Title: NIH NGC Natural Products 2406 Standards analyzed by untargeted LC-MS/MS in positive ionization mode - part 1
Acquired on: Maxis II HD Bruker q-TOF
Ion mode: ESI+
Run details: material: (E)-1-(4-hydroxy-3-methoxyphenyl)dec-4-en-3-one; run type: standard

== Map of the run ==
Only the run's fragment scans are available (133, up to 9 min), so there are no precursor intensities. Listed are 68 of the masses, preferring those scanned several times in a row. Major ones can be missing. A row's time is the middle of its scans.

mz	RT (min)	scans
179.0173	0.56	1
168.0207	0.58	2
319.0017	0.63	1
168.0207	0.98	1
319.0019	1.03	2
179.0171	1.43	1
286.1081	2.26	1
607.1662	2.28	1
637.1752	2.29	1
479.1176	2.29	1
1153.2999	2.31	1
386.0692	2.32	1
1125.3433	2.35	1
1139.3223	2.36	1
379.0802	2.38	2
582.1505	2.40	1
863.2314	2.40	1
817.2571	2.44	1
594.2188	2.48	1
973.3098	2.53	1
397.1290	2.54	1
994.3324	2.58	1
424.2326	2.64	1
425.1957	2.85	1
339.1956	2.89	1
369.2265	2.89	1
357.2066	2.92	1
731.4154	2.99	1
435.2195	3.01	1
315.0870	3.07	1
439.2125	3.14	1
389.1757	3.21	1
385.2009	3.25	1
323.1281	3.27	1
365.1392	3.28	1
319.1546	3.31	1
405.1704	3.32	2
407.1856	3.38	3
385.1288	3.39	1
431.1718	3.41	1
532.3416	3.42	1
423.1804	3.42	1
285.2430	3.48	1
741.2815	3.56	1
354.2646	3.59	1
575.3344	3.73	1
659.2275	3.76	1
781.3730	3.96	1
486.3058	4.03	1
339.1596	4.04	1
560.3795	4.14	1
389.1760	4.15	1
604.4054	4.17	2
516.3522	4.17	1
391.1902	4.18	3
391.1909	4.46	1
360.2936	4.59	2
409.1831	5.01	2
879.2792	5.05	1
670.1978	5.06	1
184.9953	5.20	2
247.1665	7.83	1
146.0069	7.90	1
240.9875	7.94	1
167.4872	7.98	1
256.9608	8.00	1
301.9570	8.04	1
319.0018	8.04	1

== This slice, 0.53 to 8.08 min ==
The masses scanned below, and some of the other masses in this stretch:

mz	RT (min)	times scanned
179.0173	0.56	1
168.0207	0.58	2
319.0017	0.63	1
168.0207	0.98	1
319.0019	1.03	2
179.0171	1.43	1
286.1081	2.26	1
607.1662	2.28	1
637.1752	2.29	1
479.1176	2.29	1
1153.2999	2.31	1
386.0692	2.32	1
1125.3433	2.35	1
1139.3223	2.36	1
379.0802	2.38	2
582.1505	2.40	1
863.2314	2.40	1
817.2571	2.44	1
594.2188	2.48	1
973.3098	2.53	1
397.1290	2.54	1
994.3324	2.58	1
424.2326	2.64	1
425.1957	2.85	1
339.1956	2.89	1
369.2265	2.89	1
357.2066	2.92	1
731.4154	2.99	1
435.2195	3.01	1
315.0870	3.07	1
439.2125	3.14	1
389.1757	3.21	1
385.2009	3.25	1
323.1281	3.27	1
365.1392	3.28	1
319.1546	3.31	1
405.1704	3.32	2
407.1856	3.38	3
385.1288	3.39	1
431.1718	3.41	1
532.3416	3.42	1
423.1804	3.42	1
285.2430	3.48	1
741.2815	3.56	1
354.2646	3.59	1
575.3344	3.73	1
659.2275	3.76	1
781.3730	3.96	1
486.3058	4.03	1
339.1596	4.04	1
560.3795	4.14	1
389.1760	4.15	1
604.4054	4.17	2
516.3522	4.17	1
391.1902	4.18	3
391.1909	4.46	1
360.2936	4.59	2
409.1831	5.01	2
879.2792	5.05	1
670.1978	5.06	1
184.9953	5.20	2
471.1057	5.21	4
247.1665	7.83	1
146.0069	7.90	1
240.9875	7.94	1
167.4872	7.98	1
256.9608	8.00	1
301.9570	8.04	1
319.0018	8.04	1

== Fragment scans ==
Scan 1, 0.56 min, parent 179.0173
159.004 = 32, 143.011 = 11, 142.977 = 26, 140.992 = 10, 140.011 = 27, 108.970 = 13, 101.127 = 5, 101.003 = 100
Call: Tentative composition C4H12NaO2S2+. A better scan would help confirm this. Some main peaks are unassigned, so the spectrum may be mixed.

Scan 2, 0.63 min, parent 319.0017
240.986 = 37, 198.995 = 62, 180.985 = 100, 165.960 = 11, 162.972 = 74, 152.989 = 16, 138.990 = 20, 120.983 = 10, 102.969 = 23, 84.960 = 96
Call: Likely inorganic or metal-containing ion.

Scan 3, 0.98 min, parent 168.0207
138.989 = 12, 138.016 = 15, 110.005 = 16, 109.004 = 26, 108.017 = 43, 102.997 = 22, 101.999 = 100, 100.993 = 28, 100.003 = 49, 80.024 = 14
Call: Probably not a sample metabolite as such: magnesium adduct ion, MgC5H8N2OS+.

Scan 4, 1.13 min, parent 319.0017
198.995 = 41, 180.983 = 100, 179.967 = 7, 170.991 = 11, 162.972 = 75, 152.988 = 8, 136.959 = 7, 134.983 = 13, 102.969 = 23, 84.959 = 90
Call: Likely inorganic or metal-containing ion.

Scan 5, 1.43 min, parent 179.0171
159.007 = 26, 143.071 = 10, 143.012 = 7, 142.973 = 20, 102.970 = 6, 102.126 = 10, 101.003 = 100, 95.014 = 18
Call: Tentative composition C4H12NaO2S2+. A better scan would help confirm this.
Annotated peaks:
- 101.003 = C2H6NaOS+ (loss of C2H6OS)

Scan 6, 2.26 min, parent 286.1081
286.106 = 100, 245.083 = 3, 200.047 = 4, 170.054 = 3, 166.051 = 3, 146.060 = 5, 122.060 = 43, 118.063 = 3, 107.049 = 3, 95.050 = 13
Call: C16H16NO4+; most likely C16H15NO4 as [M+H]+. No structure assigned.
Annotated peaks:
- 95.050 = C6H7O+
- 107.049 = C7H7O+
- 122.060 = C7H8NO+
- 146.060 = C9H8NO+
- 166.051 = C8H8NO3+
- 245.083 = C14H13O4+ (loss of C2H3N)
- 286.106 = precursor

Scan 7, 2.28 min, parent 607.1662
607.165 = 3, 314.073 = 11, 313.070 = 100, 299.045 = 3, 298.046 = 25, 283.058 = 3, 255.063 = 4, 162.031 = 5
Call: [M+H]+ of C28H30O15; a weak lead is COc1cc2c(=O)c(-c3ccc4c(c3)OCO4)coc2cc1OC1OC(COC2OCC(O)(CO)C2O)C(O)C(O)C1O or something close to it. Likely class: Isoflavonoids.
Possible structures for C28H30O15 [M+H]+ (probability):
- COc1cc2c(=O)c(-c3ccc4c(c3)OCO4)coc2cc1OC1OC(COC2OCC(O)(CO)C2O)C(O)C(O)C1O (0.32)
- COc1cc2c(=O)c(-c3ccc4c(c3)OCO4)coc2cc1OC1OC(CO)C(O)C(O)C1OC1OCC(O)(CO)C1O (in silico) (0.04)
- not listed (0.64)
Annotated peaks:
- 313.070 = C17H13O6+
- 607.165 = precursor

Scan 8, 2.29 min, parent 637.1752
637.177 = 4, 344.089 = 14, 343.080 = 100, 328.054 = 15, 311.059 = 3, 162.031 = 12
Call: C29H33O16+; most likely C29H32O16 as [M+H]+. No structure assigned. Likely class: Isoflavonoids.
Possible structures for C29H32O16 [M+H]+ (probability):
- COc1c(OC2OC(COC3OCC(O)(CO)C3O)C(O)C(O)C2O)cc2occ(-c3ccc4c(c3)OCO4)c(=O)c2c1OC (0.12)
- COc1cc2c(=O)c(-c3cc4c(cc3OC)OCO4)coc2cc1OC1OC(COC2OCC(O)(CO)C2O)C(O)C(O)C1O (0.03)
- not listed (0.85)
Annotated peaks:
- 343.080 = C18H15O7+
- 637.177 = precursor

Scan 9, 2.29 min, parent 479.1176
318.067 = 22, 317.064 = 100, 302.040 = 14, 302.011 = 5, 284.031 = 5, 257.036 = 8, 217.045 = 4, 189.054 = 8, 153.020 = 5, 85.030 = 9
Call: Ion formula C22H23O12+; adduct and structure open. Likely class: Flavonoids.
Annotated peaks:
- 85.030 = C4H5O2+
- 153.020 = C7H5O4+
- 189.054 = C11H9O3+
- 317.064 = C16H13O7+

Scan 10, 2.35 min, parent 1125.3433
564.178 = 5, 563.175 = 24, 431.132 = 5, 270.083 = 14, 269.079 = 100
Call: Tentative composition C54H61O26+. This ion alone may not settle the call.
Annotated peaks:
- 269.079 = C16H13O4+

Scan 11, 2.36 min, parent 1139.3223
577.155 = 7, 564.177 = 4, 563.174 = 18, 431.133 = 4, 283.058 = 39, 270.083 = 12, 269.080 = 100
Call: Tentative composition C54H59O27+. This ion alone may not settle the call.
Annotated peaks:
- 269.080 = C16H13O4+
- 283.058 = C16H11O5+
- 431.133 = C22H23O9+

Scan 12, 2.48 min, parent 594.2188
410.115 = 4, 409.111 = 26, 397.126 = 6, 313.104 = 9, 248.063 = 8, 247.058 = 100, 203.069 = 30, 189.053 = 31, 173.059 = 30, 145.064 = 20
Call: [M+NH4]+ of C28H32O13; a weak lead is beta-Peltatin-5-o-glucopyranoside, COc1cc(C2c3cc4c(c(OC5OC(CO)C(O)C(O)C5O)c3CC3COC(=O)C32)OCO4)cc(OC)c1OC or something close to it. Likely class: Lignan glycosides.
Annotated peaks:
- 145.064 = C10H9O+
- 173.059 = C11H9O2+
- 189.053 = C11H9O3+
- 203.069 = C12H11O3+
- 247.058 = C13H11O5+
- 397.126 = C22H21O7+
- 409.111 = C19H21O10+

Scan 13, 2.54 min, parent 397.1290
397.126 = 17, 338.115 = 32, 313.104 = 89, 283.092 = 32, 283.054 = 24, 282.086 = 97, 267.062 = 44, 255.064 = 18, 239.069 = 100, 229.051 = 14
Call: Ion formula C22H21O7+; adduct and structure open. Likely class: Lignan lactones.
Annotated peaks:
- 229.051 = C13H9O4+
- 239.069 = C15H11O3+
- 255.064 = C15H11O4+
- 267.062 = C16H11O4+
- 313.104 = C18H17O5+ (loss of C4H4O2)
- 397.126 = precursor

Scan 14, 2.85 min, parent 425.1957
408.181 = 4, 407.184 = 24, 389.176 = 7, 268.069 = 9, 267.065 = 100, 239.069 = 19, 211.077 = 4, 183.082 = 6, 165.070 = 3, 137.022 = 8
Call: C25H29O6+; most likely C25H28O6 as [M+H]+. No structure assigned.
Annotated peaks:
- 137.022 = C7H5O3+
- 183.082 = C13H11O+
- 239.069 = C15H11O3+
- 267.065 = C16H11O4+
- 389.176 = C25H25O4+ (loss of 2 H2O)
- 407.184 = C25H27O5+ (loss of H2O)

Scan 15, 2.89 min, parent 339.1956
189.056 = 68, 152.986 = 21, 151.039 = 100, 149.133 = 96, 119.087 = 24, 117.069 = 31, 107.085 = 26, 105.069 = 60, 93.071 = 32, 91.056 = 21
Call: Tentative composition C22H27O3+.
Annotated peaks:
- 91.056 = C7H7+
- 93.071 = C7H9+
- 105.069 = C8H9+
- 107.085 = C8H11+
- 117.069 = C9H9+
- 119.087 = C9H11+
- 149.133 = C11H17+
- 151.039 = C8H7O3+
- 189.056 = C11H9O3+

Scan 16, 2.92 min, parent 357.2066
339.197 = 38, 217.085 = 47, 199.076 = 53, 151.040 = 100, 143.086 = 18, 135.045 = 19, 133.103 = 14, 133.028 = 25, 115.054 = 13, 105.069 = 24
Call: Tentative composition C22H29O4+.
Annotated peaks:
- 105.069 = C8H9+
- 115.054 = C9H7+
- 133.028 = C8H5O2+
- 135.045 = C8H7O2+
- 143.086 = C11H11+
- 151.040 = C8H7O3+
- 199.076 = C13H11O2+
- 217.085 = C13H13O3+
- 339.197 = C22H27O3+ (loss of H2O)

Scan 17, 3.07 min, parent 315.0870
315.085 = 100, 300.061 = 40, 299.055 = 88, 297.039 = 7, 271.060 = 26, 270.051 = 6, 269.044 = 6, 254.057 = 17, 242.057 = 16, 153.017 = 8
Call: Likely 4'-methylchrysoeriol, COc1ccc(-c2cc(=O)c3c(O)cc(O)cc3o2)cc1OC or a close isomer (C17H14O6, [M+H]+). Likely class: Flavonoids.
Possible structures for C17H14O6 [M+H]+ (probability):
- 4'-methylchrysoeriol, COc1ccc(-c2cc(=O)c3c(O)cc(O)cc3o2)cc1OC (0.42)
- not listed (0.58)
Annotated peaks:
- 153.017 = C7H5O4+
- 269.044 = C15H9O5+ (loss of C2H6O)
- 271.060 = C15H11O5+ (loss of C2H4O)
- 299.055 = C16H11O6+ (loss of CH4)
- 315.085 = precursor

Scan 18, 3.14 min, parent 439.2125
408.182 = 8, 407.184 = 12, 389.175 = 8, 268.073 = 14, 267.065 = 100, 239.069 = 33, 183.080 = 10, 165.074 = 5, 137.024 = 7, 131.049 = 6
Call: Tentative composition C26H31O6+.
Annotated peaks:
- 131.049 = C9H7O+
- 137.024 = C7H5O3+
- 165.074 = C6H13O5+
- 183.080 = C13H11O+
- 239.069 = C15H11O3+
- 267.065 = C16H11O4+
- 389.175 = C25H25O4+
- 407.184 = C25H27O5+ (loss of CH4O)

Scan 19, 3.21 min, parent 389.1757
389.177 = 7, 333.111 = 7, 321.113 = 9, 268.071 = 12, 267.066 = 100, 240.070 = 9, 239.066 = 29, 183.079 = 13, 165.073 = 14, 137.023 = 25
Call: C25H25O4+; most likely C25H24O4 as [M+H]+. No structure assigned.
Possible structures for C25H24O4 [M+H]+ (probability):
- CC(C)=CCCC1(C)C=Cc2cc(-c3coc4cc(O)ccc4c3=O)ccc2O1 (0.15)
- not listed (0.85)
Annotated peaks:
- 137.023 = C7H5O3+
- 183.079 = C13H11O+
- 267.066 = C16H11O4+
- 321.113 = C20H17O4+ (loss of C5H8)
- 333.111 = C21H17O4+ (loss of C4H8)
- 389.177 = precursor

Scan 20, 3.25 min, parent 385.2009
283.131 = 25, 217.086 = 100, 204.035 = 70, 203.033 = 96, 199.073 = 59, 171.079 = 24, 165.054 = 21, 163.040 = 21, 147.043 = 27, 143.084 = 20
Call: Tentative composition C23H29O5+.
Annotated peaks:
- 143.084 = C11H11+
- 147.043 = C9H7O2+
- 163.040 = C9H7O3+
- 165.054 = C9H9O3+
- 171.079 = C12H11O+
- 203.033 = C11H7O4+
- 217.086 = C13H13O3+
- 283.131 = C18H19O3+

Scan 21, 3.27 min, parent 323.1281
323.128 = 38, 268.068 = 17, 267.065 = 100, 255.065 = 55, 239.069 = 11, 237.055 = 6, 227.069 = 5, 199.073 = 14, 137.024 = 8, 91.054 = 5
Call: [M+H]+ of C20H18O4; a weak lead is neobavaisoflavone, CC(C)=CCc1cc(-c2coc3cc(O)ccc3c2=O)ccc1O or something close to it. Likely class: Isoflavonoids.
Possible structures for C20H18O4 [M+H]+ (probability):
- neobavaisoflavone, CC(C)=CCc1cc(-c2coc3cc(O)ccc3c2=O)ccc1O (0.35)
- not listed (0.65)
Annotated peaks:
- 91.054 = C7H7+
- 137.024 = C7H5O3+
- 227.069 = C14H11O3+ (loss of C6H8O)
- 237.055 = C15H9O3+ (loss of C5H10O)
- 239.069 = C15H11O3+ (loss of C5H8O)
- 255.065 = C15H11O4+ (loss of C5H8)
- 267.065 = C16H11O4+ (loss of C4H8)
- 323.128 = precursor

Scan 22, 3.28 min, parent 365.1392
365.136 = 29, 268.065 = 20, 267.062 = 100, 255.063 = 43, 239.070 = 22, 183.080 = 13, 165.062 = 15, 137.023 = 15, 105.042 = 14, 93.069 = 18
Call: Tentative composition C22H21O5+.
Annotated peaks:
- 93.069 = C7H9+
- 137.023 = C7H5O3+
- 183.080 = C13H11O+
- 239.070 = C15H11O3+
- 255.063 = C15H11O4+
- 267.062 = C16H11O4+ (loss of C6H10O)
- 365.136 = precursor

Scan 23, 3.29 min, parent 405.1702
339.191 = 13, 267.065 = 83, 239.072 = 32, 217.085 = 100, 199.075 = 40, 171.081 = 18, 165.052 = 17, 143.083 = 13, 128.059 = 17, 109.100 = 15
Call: C25H25O5+; most likely C25H24O5 as [M+H]+. No structure assigned. A better scan would help confirm this.
Annotated peaks:
- 109.100 = C8H13+
- 171.081 = C12H11O+
- 199.075 = C13H11O2+
- 217.085 = C13H13O3+
- 239.072 = C15H11O3+
- 267.065 = C16H11O4+

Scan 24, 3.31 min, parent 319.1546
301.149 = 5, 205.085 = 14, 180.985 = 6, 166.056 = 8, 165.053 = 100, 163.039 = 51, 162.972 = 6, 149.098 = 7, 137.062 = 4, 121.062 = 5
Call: Tentative composition C18H23O5+. Some main peaks are unassigned, so the spectrum may be mixed.

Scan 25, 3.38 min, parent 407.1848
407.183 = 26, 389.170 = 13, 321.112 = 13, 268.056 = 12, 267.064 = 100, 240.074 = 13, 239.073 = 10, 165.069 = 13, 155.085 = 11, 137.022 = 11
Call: C25H27O5+; most likely C25H26O5 as [M+H]+. No structure assigned.
Annotated peaks:
- 137.022 = C7H5O3+
- 155.085 = C12H11+
- 165.069 = C13H9+
- 239.073 = C15H11O3+
- 267.064 = C16H11O4+
- 321.112 = C20H17O4+ (loss of C5H10O)
- 407.183 = precursor

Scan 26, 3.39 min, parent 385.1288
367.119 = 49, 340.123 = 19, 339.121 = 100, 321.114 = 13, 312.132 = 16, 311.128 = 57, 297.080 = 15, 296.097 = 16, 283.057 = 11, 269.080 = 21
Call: Tentative composition C21H21O7+.
Annotated peaks:
- 269.080 = C16H13O4+
- 283.057 = C16H11O5+
- 311.128 = C19H19O4+ (loss of C2H2O3)
- 321.114 = C20H17O4+ (loss of CH2O2 + H2O)
- 339.121 = C20H19O5+ (loss of CH2O2)
- 367.119 = C21H19O6+ (loss of H2O)

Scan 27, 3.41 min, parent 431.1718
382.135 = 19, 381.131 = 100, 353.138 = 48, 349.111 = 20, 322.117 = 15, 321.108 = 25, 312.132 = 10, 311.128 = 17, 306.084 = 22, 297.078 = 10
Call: Tentative composition C23H27O8+.
Annotated peaks:
- 297.078 = C17H13O5+
- 311.128 = C19H19O4+
- 349.111 = C21H17O5+
- 353.138 = C21H21O5+ (loss of C2H6O3)
- 381.131 = C22H21O6+

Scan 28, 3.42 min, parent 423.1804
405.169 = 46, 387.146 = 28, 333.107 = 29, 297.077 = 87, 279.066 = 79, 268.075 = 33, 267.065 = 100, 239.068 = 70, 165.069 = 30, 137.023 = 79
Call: Tentative composition C25H27O6+.
Annotated peaks:
- 137.023 = C7H5O3+
- 165.069 = C13H9+
- 239.068 = C15H11O3+
- 267.065 = C16H11O4+
- 279.066 = C17H11O4+
- 297.077 = C17H13O5+
- 405.169 = C25H25O5+ (loss of H2O)

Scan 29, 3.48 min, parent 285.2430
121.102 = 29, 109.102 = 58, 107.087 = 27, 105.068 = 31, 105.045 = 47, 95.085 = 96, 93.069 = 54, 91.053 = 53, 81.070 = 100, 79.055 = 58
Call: Ion formula C17H33O3+; adduct and structure open.
Annotated peaks:
- 79.055 = C6H7+
- 81.070 = C6H9+
- 91.053 = C7H7+
- 93.069 = C7H9+
- 95.085 = C7H11+
- 107.087 = C8H11+
- 109.102 = C8H13+
- 121.102 = C9H13+

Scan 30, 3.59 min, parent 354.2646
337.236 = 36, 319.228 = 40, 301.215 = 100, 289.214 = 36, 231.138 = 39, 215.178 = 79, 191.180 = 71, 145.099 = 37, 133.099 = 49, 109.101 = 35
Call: Ion formula C20H36NO4+; adduct and structure open.
Annotated peaks:
- 109.101 = C8H13+
- 191.180 = C14H23+
- 289.214 = C19H29O2+
- 301.215 = C20H29O2+ (loss of 2 H2O + NH3)
- 319.228 = C20H31O3+ (loss of H2O + NH3)
- 337.236 = C20H33O4+ (loss of NH3)

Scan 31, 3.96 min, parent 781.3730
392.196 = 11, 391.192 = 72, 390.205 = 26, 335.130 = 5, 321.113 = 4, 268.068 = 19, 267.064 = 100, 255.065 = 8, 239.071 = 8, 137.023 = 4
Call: Ion formula C50H53O8+; adduct and structure open.
Annotated peaks:
- 137.023 = C7H5O3+
- 239.071 = C15H11O3+
- 255.065 = C15H11O4+
- 267.064 = C16H11O4+
- 321.113 = C20H17O4+
- 335.130 = C21H19O4+
- 391.192 = C25H27O4+

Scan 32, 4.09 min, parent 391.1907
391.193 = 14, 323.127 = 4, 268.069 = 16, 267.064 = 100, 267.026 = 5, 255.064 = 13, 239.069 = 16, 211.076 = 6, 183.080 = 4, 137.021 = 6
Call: C25H27O4+; most likely C25H26O4 as [M+H]+. No structure assigned.
Possible structures for C25H26O4 [M+H]+ (probability):
- CC(C)=CCCC(C)=CCc1cc(-c2coc3cc(O)ccc3c2=O)ccc1O (0.27)
- CC(C)=CCCC(C)=CCc1c(O)ccc2c(=O)c(-c3ccc(O)cc3)coc12 (0.12)
- not listed (0.61)
Annotated peaks:
- 183.080 = C13H11O+
- 211.076 = C14H11O2+
- 239.069 = C15H11O3+
- 255.064 = C15H11O4+
- 267.064 = C16H11O4+
- 323.127 = C20H19O4+ (loss of C5H8)
- 391.193 = precursor

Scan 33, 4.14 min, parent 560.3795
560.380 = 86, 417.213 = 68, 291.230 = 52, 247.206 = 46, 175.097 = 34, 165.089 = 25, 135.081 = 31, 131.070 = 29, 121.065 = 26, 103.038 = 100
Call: Ion formula C29H54NO9+; adduct and structure open.
Annotated peaks:
- 103.038 = C4H7O3+
- 121.065 = C8H9O+
- 131.070 = C6H11O3+
- 135.081 = C9H11O+
- 165.089 = C10H13O2+
- 175.097 = C8H15O4+
- 247.206 = C17H27O+
- 291.230 = C19H31O2+
- 417.213 = C20H33O9+
- 560.380 = precursor

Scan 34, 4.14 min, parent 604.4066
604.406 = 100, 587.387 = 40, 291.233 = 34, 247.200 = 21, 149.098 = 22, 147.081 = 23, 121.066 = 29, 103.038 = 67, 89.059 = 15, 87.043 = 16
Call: Tentative composition C31H58NO10+. A better scan would help confirm this.
Possible structures for C31H54O10 [M+NH4]+ (probability):
- CCCCCCCCCc1ccc(OCCOCCOCCOCCOCCOCCOCCOCC(=O)O)cc1 (0.10)
- not listed (0.90)
Annotated peaks:
- 87.043 = C4H7O2+
- 89.059 = C4H9O2+
- 103.038 = C4H7O3+
- 121.066 = C8H9O+
- 147.081 = C10H11O+
- 291.233 = C19H31O2+
- 604.406 = precursor

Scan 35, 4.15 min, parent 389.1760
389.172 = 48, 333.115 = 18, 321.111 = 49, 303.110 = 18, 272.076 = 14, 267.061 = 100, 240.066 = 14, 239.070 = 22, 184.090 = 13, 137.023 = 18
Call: Tentative composition C25H25O4+. This ion alone may not settle the call.

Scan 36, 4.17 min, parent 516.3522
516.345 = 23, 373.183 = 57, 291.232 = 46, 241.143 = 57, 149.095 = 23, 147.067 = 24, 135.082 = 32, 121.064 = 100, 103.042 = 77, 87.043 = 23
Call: Ion formula C27H50NO8+; adduct and structure open. A better scan would help confirm this.
Annotated peaks:
- 87.043 = C4H7O2+
- 121.064 = C8H9O+
- 135.082 = C9H11O+
- 149.095 = C10H13O+
- 241.143 = C13H21O4+
- 291.232 = C19H31O2+
- 373.183 = C18H29O8+

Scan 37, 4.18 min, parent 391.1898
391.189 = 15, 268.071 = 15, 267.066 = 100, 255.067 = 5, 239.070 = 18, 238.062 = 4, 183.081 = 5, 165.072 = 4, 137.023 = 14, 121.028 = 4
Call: [M+H]+ of C25H26O4; a weak lead is CC(C)=CCCC(C)=CCc1cc(-c2coc3cc(O)ccc3c2=O)ccc1O or something close to it. Likely class: Isoflavonoids.
Possible structures for C25H26O4 [M+H]+ (probability):
- CC(C)=CCCC(C)=CCc1cc(-c2coc3cc(O)ccc3c2=O)ccc1O (0.47)
- not listed (0.53)
Annotated peaks:
- 121.028 = C7H5O2+
- 137.023 = C7H5O3+
- 183.081 = C13H11O+
- 239.070 = C15H11O3+
- 255.067 = C15H11O4+
- 267.066 = C16H11O4+
- 391.189 = precursor

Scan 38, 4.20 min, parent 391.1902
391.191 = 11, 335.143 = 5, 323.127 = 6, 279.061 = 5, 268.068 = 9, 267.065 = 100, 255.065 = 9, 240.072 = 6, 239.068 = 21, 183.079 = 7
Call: C25H27O4+; most likely C25H26O4 as [M+H]+. No structure assigned.
Possible structures for C25H26O4 [M+H]+ (probability):
- CC(C)=CCCC(C)=CCc1cc(-c2coc3cc(O)ccc3c2=O)ccc1O (0.27)
- CC(C)=CCCC(C)=CCc1c(O)ccc2c(=O)c(-c3ccc(O)cc3)coc12 (0.12)
- not listed (0.61)
Annotated peaks:
- 183.079 = C13H11O+
- 239.068 = C15H11O3+
- 255.065 = C15H11O4+
- 267.065 = C16H11O4+
- 323.127 = C20H19O4+ (loss of C5H8)
- 391.191 = precursor

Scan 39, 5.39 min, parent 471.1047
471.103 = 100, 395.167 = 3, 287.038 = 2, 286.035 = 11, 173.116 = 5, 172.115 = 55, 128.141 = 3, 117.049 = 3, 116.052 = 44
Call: Probably not a sample metabolite as such: aluminium adduct ion, AlC17H25O12Na+.

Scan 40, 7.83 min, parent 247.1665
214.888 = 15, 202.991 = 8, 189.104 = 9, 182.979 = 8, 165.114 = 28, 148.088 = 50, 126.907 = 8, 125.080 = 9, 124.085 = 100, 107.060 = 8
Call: Tentative composition C12H19N6+.
Annotated peaks:
- 107.060 = C6H7N2+
- 124.085 = C6H10N3+
- 148.088 = C8H10N3+ (loss of C4H9N3)
- 165.114 = C8H13N4+ (loss of C4H6N2)

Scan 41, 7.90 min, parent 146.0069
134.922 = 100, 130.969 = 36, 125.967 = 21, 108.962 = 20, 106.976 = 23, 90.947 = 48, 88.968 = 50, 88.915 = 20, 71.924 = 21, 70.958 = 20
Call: Likely inorganic or metal-containing ion. A better scan would help confirm this.

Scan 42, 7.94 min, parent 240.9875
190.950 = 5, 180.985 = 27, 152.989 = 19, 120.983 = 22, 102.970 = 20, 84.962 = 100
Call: Likely inorganic or metal-containing ion.

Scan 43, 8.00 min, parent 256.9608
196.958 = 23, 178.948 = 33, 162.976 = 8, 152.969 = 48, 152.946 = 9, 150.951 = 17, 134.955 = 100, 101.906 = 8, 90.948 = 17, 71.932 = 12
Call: Likely inorganic or metal-containing ion.

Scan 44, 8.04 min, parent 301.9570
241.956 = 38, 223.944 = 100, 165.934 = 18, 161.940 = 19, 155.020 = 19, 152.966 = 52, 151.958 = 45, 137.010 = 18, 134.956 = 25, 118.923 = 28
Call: Likely inorganic or metal-containing ion.

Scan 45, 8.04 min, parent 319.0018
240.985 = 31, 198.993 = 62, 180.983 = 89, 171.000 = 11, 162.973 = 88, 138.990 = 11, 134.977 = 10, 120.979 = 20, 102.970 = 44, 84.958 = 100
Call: Likely inorganic or metal-containing ion.

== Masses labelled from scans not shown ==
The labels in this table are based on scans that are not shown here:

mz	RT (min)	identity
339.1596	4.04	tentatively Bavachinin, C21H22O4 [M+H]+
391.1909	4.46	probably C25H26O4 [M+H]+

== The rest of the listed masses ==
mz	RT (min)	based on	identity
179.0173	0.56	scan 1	tentatively C4H12NaO2S2+ (the spectrum may be mixed)
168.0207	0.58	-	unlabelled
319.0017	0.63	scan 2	probably an inorganic or metal-containing ion
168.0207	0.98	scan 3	probably a magnesium adduct ion
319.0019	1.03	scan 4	probably an inorganic or metal-containing ion
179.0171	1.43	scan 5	tentatively C4H12NaO2S2+
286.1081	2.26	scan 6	probably C16H15NO4 [M+H]+
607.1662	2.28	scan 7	tentatively COc1cc2c(=O)c(-c3ccc4c(c3)OCO4)coc2cc1OC1OC(COC2OCC(O)(CO)C2O)C(O)C(O)C1O or an isomer, C28H30O15 [M+H]+
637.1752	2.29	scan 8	probably C29H32O16 [M+H]+
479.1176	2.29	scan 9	C22H23O12+
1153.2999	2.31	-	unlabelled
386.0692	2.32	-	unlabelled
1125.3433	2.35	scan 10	tentatively C54H61O26+
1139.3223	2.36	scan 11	tentatively C54H59O27+
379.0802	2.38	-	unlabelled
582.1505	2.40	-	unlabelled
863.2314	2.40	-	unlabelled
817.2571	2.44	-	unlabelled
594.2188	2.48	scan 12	tentatively beta-Peltatin-5-o-glucopyranoside or an isomer, C28H32O13 [M+NH4]+
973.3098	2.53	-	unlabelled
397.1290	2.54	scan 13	C22H21O7+
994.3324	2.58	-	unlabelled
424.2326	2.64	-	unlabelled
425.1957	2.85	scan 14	probably C25H28O6 [M+H]+
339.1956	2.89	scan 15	tentatively C22H27O3+
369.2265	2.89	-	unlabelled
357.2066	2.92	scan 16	tentatively C22H29O4+
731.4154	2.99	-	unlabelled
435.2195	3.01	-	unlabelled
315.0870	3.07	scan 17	likely 4'-methylchrysoeriol or an isomer, C17H14O6 [M+H]+
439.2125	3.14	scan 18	tentatively C26H31O6+
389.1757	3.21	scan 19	probably C25H24O4 [M+H]+
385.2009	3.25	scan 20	tentatively C23H29O5+
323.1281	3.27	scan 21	tentatively neobavaisoflavone or an isomer, C20H18O4 [M+H]+
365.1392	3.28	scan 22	tentatively C22H21O5+
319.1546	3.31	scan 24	tentatively C18H23O5+ (the spectrum may be mixed)
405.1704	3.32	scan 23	probably C25H24O5 [M+H]+
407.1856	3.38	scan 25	probably C25H26O5 [M+H]+
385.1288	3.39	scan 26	tentatively C21H21O7+
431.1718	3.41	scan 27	tentatively C23H27O8+
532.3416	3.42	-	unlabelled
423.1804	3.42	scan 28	tentatively C25H27O6+
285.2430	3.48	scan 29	C17H33O3+
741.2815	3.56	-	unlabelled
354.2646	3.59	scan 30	C20H36NO4+
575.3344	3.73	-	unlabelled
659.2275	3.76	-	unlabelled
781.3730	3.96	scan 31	C50H53O8+
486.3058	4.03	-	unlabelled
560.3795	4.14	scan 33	C29H54NO9+
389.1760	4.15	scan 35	tentatively C25H25O4+
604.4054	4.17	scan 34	tentatively C31H58NO10+
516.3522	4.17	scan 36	probably C27H50NO8+
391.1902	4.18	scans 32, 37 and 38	tentatively CC(C)=CCCC(C)=CCc1cc(-c2coc3cc(O)ccc3c2=O)ccc1O or an isomer, C25H26O4 [M+H]+
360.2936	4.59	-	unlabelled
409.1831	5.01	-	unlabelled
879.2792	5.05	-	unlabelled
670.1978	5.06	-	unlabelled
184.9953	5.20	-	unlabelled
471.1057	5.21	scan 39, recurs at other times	probably an aluminium adduct ion (perhaps background, or a peak's tail)
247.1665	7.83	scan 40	tentatively C12H19N6+
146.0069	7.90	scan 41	probably an inorganic or metal-containing ion
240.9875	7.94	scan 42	probably an inorganic or metal-containing ion
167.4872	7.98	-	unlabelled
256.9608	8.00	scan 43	probably an inorganic or metal-containing ion
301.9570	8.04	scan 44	probably an inorganic or metal-containing ion
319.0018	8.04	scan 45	probably an inorganic or metal-containing ion